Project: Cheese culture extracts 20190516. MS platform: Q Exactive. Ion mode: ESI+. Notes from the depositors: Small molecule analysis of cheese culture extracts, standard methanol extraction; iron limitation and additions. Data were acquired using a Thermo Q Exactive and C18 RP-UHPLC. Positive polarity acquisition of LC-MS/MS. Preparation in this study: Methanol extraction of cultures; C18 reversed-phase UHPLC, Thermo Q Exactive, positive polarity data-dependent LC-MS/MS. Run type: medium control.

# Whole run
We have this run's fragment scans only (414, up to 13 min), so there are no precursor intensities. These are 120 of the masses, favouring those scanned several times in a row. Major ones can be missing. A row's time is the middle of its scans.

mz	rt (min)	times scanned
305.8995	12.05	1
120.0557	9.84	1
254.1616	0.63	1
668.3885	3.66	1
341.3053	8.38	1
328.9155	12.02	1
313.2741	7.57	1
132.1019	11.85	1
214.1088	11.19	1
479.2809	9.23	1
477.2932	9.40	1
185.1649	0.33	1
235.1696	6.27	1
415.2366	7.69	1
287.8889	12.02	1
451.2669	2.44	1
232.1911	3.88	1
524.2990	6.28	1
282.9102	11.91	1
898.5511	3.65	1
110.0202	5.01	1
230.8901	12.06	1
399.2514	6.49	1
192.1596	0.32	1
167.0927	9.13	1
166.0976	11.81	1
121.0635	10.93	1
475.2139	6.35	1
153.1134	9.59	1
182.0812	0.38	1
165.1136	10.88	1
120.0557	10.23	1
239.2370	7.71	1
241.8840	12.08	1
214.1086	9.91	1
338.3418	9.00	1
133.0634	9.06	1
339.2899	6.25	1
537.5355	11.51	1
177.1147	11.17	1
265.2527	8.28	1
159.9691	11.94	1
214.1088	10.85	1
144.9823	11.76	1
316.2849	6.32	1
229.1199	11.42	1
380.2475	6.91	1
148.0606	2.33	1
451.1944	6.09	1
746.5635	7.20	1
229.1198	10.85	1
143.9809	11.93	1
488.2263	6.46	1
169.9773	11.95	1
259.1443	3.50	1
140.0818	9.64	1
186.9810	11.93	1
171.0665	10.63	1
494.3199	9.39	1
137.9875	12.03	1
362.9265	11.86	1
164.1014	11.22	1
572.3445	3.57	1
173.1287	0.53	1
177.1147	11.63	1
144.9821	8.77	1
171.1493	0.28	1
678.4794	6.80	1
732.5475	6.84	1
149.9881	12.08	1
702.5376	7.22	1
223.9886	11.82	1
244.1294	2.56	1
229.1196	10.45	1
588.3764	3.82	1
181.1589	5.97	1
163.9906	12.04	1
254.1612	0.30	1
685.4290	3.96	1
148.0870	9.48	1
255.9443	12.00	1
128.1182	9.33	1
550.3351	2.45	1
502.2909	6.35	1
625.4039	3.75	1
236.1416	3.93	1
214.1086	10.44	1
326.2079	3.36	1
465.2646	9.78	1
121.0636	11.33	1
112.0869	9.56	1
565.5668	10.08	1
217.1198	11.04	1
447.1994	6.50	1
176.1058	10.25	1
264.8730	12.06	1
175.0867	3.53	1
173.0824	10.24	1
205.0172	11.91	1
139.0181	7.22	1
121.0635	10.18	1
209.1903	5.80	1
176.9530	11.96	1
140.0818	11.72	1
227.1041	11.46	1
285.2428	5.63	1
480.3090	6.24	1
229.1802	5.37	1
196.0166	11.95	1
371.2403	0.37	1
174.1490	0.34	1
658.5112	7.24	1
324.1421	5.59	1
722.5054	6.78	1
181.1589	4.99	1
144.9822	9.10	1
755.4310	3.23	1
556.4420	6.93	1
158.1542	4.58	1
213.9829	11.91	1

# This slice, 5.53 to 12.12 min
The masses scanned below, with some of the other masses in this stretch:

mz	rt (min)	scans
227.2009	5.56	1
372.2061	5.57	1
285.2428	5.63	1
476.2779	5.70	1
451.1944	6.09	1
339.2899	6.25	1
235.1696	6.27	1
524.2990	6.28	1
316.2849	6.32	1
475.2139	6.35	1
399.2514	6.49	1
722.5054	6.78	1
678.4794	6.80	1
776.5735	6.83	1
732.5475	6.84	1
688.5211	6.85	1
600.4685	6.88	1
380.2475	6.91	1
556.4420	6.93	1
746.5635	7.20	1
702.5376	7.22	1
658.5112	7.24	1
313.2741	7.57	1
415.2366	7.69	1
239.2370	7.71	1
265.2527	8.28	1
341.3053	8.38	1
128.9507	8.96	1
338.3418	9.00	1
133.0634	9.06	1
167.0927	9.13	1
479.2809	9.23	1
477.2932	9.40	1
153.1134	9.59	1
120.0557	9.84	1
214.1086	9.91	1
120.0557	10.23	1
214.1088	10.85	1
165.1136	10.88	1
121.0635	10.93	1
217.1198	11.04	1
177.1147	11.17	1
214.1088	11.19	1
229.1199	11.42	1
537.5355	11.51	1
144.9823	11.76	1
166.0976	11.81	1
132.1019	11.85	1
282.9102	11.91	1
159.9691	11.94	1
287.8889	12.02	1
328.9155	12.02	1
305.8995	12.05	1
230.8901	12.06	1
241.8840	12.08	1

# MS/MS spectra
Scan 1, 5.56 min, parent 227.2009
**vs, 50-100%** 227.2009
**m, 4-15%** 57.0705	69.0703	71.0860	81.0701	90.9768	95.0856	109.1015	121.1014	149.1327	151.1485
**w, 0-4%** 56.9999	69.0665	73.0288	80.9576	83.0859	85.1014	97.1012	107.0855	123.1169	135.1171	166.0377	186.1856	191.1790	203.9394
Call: C14H27O2+; most likely C14H26O2 as [M+H]+. No structure assigned. Estimated probability 0.78.
Peak assignments:
  57.0705 C4H9+
  69.0703 C5H9+
  71.0860 C5H11+
  73.0288 C3H5O2+
  81.0701 C6H9+
  83.0859 C6H11+
  85.1014 C6H13+
  95.0856 C7H11+
  97.1012 C7H13+
  107.0855 C8H11+
  109.1015 C8H13+
  121.1014 C9H13+
  123.1169 C9H15+
  149.1327 C11H17+
  151.1485 C11H19+ loss of C3H8O2
  191.1790 C14H23+ loss of 2 H2O
  227.2009 precursor

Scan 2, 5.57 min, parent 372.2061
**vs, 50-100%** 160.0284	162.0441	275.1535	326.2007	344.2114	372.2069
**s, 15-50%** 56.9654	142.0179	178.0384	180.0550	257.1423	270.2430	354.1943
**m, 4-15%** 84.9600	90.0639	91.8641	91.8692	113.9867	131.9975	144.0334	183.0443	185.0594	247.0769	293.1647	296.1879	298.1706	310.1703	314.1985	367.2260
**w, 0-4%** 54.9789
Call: Reads as calcium adduct ion (CaC17H34NO5+). Estimated probability 0.52.

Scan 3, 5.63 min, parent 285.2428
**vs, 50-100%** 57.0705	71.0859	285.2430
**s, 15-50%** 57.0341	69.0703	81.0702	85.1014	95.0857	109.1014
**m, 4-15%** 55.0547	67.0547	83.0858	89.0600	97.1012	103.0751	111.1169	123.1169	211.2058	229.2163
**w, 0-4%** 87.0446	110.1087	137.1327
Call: C17H33O3+; most likely C17H34O4 as [M+H-H2O]+. No structure assigned. Estimated probability 0.86. Class: Glycerolipids.
Peak assignments:
  55.0547 C4H7+
  57.0341 C3H5O+
  57.0705 C4H9+
  67.0547 C5H7+
  69.0703 C5H9+
  71.0859 C5H11+
  81.0702 C6H9+
  83.0858 C6H11+
  85.1014 C6H13+
  95.0857 C7H11+
  97.1012 C7H13+
  103.0751 C5H11O2+
  109.1014 C8H13+
  111.1169 C8H15+
  123.1169 C9H15+
  137.1327 C10H17+
  211.2058 C14H27O+ loss of C3H6O2
  229.2163 C14H29O2+ loss of C3H4O
  285.2430 precursor

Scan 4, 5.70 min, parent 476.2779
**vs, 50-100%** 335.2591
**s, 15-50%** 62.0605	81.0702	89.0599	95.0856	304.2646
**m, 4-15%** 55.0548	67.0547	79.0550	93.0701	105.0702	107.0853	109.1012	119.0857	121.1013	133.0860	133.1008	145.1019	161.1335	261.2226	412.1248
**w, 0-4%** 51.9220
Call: Fragments are those of a lysophosphatidylethanolamine. Mass fits LPE 18:3, C23H42NO7P, as [M+H]+.
Peak assignments:
  55.0548 C4H7+
  62.0605 C2H8NO+
  67.0547 C5H7+
  79.0550 C6H7+
  81.0702 C6H9+
  89.0599 C4H9O2+
  93.0701 C7H9+
  95.0856 C7H11+
  105.0702 C8H9+
  107.0853 C8H11+
  109.1012 C8H13+
  119.0857 C9H11+
  121.1013 C9H13+
  133.0860 C6H13O3+
  133.1008 C10H13+
  145.1019 C11H13+
  161.1335 C12H17+
  261.2226 C18H29O+
  304.2646 C20H34NO+
  335.2591 C21H35O3+

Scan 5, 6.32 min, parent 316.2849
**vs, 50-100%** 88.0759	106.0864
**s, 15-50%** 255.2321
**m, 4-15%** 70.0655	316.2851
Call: [M+H]+ of C18H37NO3; probably N,N-bis(2-hydroxyethyl)tetradecanamide, CCCCCCCCCCCCCC(=O)N(CCO)CCO or a near isomer. Estimated probability 0.73. Class: Fatty Acyls.
Peak assignments:
  70.0655 C4H8N+
  88.0759 C4H10NO+
  106.0864 C4H12NO2+
  255.2321 C16H31O2+ loss of C2H7NO
  316.2851 precursor

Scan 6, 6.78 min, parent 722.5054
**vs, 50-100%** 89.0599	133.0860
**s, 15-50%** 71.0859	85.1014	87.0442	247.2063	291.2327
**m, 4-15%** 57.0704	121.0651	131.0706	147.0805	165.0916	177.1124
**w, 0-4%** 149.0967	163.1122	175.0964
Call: [M+NH4]+ of C37H68O12; a weak lead is CCCCCCCCCc1ccc(OCCOCCOCCOCCOCCOCCOCCOCCOCCOCCOCCO)cc1 or something close to it. Estimated probability 0.53. Class: Phenol ethers.
Ranked candidates for C37H68O12 [M+NH4]+:
  CCCCCCCCCc1ccc(OCCOCCOCCOCCOCCOCCOCCOCCOCCOCCOCCO)cc1 0.37
  CCCCCCC(C)(C)c1ccc(OCCOCCOCCOCCOCCOCCOCCOCCOCCOCCOCCO)cc1 0.11
  CCC(C)CCC(CC)c1ccc(OCCOCCOCCOCCOCCOCCOCCOCCOCCOCCOCCO)cc1 0.06
  something else 0.46
Peak assignments:
  57.0704 C4H9+
  71.0859 C5H11+
  85.1014 C6H13+
  87.0442 C4H7O2+
  89.0599 C4H9O2+
  121.0651 C8H9O+
  131.0706 C6H11O3+
  133.0860 C6H13O3+
  147.0805 C10H11O+
  165.0916 C10H13O2+
  177.1124 C8H17O4+
  247.2063 C17H27O+
  291.2327 C19H31O2+

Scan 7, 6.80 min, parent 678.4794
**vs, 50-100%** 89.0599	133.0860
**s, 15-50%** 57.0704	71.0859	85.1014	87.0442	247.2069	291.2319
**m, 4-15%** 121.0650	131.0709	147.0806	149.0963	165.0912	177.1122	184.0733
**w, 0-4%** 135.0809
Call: C35H68NO11+; most likely C35H64O11 as [M+NH4]+. No structure assigned. Estimated probability 0.98. Class: Phenol ethers.
Ranked candidates for C35H64O11 [M+NH4]+:
  CCCCCCCCCc1ccc(OCCOCCOCCOCCOCCOCCOCCOCCOCCOCCO)cc1 0.29
  CCCCCCC(C)(C)c1ccc(OCCOCCOCCOCCOCCOCCOCCOCCOCCOCCO)cc1 0.14
  CC(C)C(C)CC(C)(C)c1ccc(OCCOCCOCCOCCOCCOCCOCCOCCOCCOCCO)cc1 0.06
  CC(C)CCCCCCc1ccc(OCCOCCOCCOCCOCCOCCOCCOCCOCCOCCO)cc1 0.03
  something else 0.48
Peak assignments:
  57.0704 C4H9+
  71.0859 C5H11+
  85.1014 C6H13+
  87.0442 C4H7O2+
  89.0599 C4H9O2+
  121.0650 C8H9O+
  131.0709 C6H11O3+
  133.0860 C6H13O3+
  147.0806 C10H11O+
  149.0963 C10H13O+
  165.0912 C10H13O2+
  177.1122 C8H17O4+
  247.2069 C17H27O+
  291.2319 C19H31O2+

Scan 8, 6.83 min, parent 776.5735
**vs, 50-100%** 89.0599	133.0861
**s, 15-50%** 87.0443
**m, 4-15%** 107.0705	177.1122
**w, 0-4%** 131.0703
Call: Best ion formula, uncertain: C38H82NO14+. Estimated probability 0.50. Class: Organooxygen compounds.
Ranked candidates for C38H78O14 [M+NH4]+:
  CCCCCCCCCCCCOCCOCCOCCOCCOCCOCCOCCOCCOCCOCCOCCOCCOCCO 0.42
  something else 0.58
Peak assignments:
  87.0443 C4H7O2+
  89.0599 C4H9O2+
  107.0705 C4H11O3+
  133.0861 C6H13O3+
  177.1122 C8H17O4+

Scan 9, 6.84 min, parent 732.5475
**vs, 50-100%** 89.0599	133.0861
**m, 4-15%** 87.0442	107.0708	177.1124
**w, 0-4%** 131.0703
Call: [M+NH4]+ of C36H74O13; a weak lead is CCCCCCCCCCCCOCCOCCOCCOCCOCCOCCOCCOCCOCCOCCOCCOCCO or something close to it. Estimated probability 0.52. Class: Organooxygen compounds.
Peak assignments:
  87.0442 C4H7O2+
  89.0599 C4H9O2+
  107.0708 C4H11O3+
  133.0861 C6H13O3+
  177.1124 C8H17O4+

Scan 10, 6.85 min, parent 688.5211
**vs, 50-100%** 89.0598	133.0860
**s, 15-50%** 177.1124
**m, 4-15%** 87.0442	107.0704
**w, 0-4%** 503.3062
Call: C34H74NO12+; most likely C34H70O12 as [M+NH4]+. No structure assigned. Estimated probability 0.89. Class: Organooxygen compounds.
Ranked candidates for C34H70O12 [M+NH4]+:
  CCCCCCCCCCCCOCCOCCOCCOCCOCCOCCOCCOCCOCCOCCOCCO 0.36
  CCCCCCCCCCC(C)OCCOCCOCCOCCOCCOCCOCCOCCOCCOCCOCCO (in silico) 0.04
  something else 0.60
Peak assignments:
  87.0442 C4H7O2+
  89.0598 C4H9O2+
  107.0704 C4H11O3+
  133.0860 C6H13O3+
  177.1124 C8H17O4+

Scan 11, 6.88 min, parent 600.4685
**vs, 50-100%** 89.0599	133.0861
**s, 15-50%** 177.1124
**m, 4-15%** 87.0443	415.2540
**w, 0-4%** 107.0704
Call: [M+NH4]+ of C30H62O10; probably Polidocanol, CCCCCCCCCCCCOCCOCCOCCOCCOCCOCCOCCOCCOCCO or a near isomer. Estimated probability 0.86. Class: Organooxygen compounds.
Peak assignments:
  87.0443 C4H7O2+
  89.0599 C4H9O2+
  133.0861 C6H13O3+
  177.1124 C8H17O4+
  415.2540 C18H39O10+

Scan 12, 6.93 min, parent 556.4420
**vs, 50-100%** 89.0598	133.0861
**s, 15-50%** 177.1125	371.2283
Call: [M+NH4]+ of C28H58O9; probably Octaethylene glycol monododecyl ether, CCCCCCCCCCCCOCCOCCOCCOCCOCCOCCOCCOCCO or a near isomer. Estimated probability 0.74.
Peak assignments:
  89.0598 C4H9O2+
  133.0861 C6H13O3+
  177.1125 C8H17O4+
  371.2283 C16H35O9+

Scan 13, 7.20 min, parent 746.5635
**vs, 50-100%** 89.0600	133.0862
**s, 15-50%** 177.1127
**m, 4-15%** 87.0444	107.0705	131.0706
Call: C37H80NO13+; most likely C37H76O13 as [M+NH4]+. No structure assigned. Estimated probability 0.89.
Ranked candidates for C37H76O13 [M+NH4]+:
  CCCCCCCCCCCCCOCCOCCOCCOCCOCCOCCOCCOCCOCCOCCOCCOCCO 0.46
  CC(C)CCCCCCCCCCOCCOCCOCCOCCOCCOCCOCCOCCOCCOCCOCCOCCO 0.04
  something else 0.50
Peak assignments:
  87.0444 C4H7O2+
  89.0600 C4H9O2+
  107.0705 C4H11O3+
  131.0706 C6H11O3+
  133.0862 C6H13O3+
  177.1127 C8H17O4+

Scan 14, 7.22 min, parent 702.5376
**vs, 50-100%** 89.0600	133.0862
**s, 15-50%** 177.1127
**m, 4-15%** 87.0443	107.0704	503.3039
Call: C35H76NO12+; most likely C35H72O12 as [M+NH4]+. No structure assigned. Estimated probability 0.86. Class: Organooxygen compounds.
Ranked candidates for C35H72O12 [M+NH4]+:
  CCCCCCCCCCCCCOCCOCCOCCOCCOCCOCCOCCOCCOCCOCCOCCO 0.46
  CC(C)CCCCCCCCCCOCCOCCOCCOCCOCCOCCOCCOCCOCCOCCOCCO 0.04
  something else 0.50
Peak assignments:
  87.0443 C4H7O2+
  89.0600 C4H9O2+
  107.0704 C4H11O3+
  133.0862 C6H13O3+
  177.1127 C8H17O4+

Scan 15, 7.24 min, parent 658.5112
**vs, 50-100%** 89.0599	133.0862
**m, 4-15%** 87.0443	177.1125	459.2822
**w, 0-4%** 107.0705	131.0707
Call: C33H72NO11+; most likely C33H68O11 as [M+NH4]+. No structure assigned. Estimated probability 0.78. Class: Organooxygen compounds.
Ranked candidates for C33H68O11 [M+NH4]+:
  C13-Alcohol-10-ethoxylate, CCCCCCCCCCCCCOCCOCCOCCOCCOCCOCCOCCOCCOCCOCCO 0.23
  CCCCCCCCCCCC(C)OCCOCCOCCOCCOCCOCCOCCOCCOCCOCCO 0.20
  CC(C)CCCCCCCCCCOCCOCCOCCOCCOCCOCCOCCOCCOCCOCCO 0.05
  something else 0.52
Peak assignments:
  87.0443 C4H7O2+
  89.0599 C4H9O2+
  133.0862 C6H13O3+
  177.1125 C8H17O4+
  459.2822 C20H43O11+

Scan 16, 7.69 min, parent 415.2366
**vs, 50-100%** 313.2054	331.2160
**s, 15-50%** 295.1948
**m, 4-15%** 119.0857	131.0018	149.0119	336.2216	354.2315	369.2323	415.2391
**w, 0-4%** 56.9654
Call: Precursor loses CH2O2 to 369.2323. By mass alone: 119.0857 C9H11+.

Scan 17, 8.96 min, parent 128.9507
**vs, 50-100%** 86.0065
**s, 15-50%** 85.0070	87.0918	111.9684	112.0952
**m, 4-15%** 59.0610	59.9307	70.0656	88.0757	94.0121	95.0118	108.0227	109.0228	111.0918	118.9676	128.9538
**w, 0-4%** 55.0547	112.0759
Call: Not annotated.

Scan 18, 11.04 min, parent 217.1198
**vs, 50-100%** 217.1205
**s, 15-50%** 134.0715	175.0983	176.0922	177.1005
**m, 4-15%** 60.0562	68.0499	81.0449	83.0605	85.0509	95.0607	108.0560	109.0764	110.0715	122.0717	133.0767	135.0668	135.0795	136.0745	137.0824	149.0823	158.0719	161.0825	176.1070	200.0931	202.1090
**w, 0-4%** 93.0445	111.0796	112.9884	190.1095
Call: Best ion formula, uncertain: C10H13N6+. Estimated probability 0.74.
Peak assignments:
  68.0499 C4H6N+
  81.0449 C4H5N2+
  83.0605 C4H7N2+
  93.0445 C5H5N2+
  95.0607 C5H7N2+
  108.0560 C5H6N3+
  109.0764 C6H9N2+
  110.0715 C5H8N3+
  122.0717 C6H8N3+ loss of C4H5N3
  133.0767 C8H9N2+ loss of C2H4N4
  134.0715 C7H8N3+ loss of C3H5N3
  135.0668 C6H7N4+ loss of C4H6N2
  136.0745 C6H8N4+•
  137.0824 C6H9N4+ loss of C4H4N2
  149.0823 C7H9N4+ loss of C3H4N2
  158.0719 C9H8N3+ loss of CH5N3
  161.0825 C8H9N4+ loss of C2H4N2
  175.0983 C9H11N4+ loss of CH2N2
  177.1005 C8H11N5+•
  190.1095 C9H12N5+ loss of HCN
  200.0931 C10H10N5+ loss of NH3
  217.1205 precursor

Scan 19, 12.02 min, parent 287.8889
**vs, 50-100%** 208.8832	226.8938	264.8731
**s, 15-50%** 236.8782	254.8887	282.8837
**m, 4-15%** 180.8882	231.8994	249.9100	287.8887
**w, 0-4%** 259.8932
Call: Likely inorganic or metal-containing ion. Estimated probability 0.80.

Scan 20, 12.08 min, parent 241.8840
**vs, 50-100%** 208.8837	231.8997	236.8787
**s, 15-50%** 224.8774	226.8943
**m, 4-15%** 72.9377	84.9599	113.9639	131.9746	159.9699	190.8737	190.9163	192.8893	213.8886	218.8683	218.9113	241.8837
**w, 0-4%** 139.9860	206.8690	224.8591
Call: Likely inorganic or metal-containing ion. Estimated probability 0.80.

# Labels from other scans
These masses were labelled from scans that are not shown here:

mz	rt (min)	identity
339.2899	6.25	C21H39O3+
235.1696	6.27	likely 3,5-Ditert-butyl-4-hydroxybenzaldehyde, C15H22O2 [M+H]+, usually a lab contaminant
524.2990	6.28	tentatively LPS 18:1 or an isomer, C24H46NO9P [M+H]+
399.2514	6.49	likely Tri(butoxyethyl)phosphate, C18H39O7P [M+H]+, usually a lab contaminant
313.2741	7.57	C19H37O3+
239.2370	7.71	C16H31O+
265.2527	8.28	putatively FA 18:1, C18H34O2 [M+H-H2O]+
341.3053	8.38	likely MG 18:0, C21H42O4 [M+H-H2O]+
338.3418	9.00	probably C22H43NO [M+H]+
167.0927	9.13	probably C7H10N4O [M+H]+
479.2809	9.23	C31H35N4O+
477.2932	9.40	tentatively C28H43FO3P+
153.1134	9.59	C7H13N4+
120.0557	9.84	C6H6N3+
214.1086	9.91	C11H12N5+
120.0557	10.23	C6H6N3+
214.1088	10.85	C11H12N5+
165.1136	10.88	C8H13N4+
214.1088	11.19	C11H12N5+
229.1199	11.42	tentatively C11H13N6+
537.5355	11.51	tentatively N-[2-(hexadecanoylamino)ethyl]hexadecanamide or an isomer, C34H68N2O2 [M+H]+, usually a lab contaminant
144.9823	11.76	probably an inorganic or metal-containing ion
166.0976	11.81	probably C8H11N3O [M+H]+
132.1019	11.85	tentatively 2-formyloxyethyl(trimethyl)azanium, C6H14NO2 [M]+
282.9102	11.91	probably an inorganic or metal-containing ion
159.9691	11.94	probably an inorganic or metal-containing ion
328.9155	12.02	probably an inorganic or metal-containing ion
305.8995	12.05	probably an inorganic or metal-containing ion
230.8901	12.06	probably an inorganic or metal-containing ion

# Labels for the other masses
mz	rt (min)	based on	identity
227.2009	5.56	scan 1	probably C14H26O2 [M+H]+
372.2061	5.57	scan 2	probably a calcium adduct ion
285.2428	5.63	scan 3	probably C17H34O4 [M+H-H2O]+
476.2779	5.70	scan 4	LPE 18:3, C23H42NO7P [M+H]+
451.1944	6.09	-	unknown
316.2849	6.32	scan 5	likely N,N-bis(2-hydroxyethyl)tetradecanamide or an isomer, C18H37NO3 [M+H]+, usually a lab contaminant
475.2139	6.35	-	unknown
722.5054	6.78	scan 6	tentatively CCCCCCCCCc1ccc(OCCOCCOCCOCCOCCOCCOCCOCCOCCOCCOCCO)cc1 or an isomer, C37H68O12 [M+NH4]+, usually a lab contaminant
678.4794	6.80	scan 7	probably C35H64O11 [M+NH4]+
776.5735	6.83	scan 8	tentatively C38H82NO14+
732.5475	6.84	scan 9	tentatively CCCCCCCCCCCCOCCOCCOCCOCCOCCOCCOCCOCCOCCOCCOCCOCCO or an isomer, C36H74O13 [M+NH4]+, usually a lab contaminant
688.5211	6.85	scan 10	probably C34H70O12 [M+NH4]+
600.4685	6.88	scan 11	likely Polidocanol or an isomer, C30H62O10 [M+NH4]+, usually a lab contaminant
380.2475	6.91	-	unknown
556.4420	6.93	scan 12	likely Octaethylene glycol monododecyl ether or an isomer, C28H58O9 [M+NH4]+, usually a lab contaminant
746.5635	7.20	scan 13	probably C37H76O13 [M+NH4]+
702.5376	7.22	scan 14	probably C35H72O12 [M+NH4]+
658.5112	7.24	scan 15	probably C33H68O11 [M+NH4]+
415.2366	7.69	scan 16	unknown
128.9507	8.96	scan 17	unknown
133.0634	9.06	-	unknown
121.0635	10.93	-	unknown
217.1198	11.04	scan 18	tentatively C10H13N6+
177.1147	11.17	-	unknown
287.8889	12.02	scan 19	probably an inorganic or metal-containing ion
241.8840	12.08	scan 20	probably an inorganic or metal-containing ion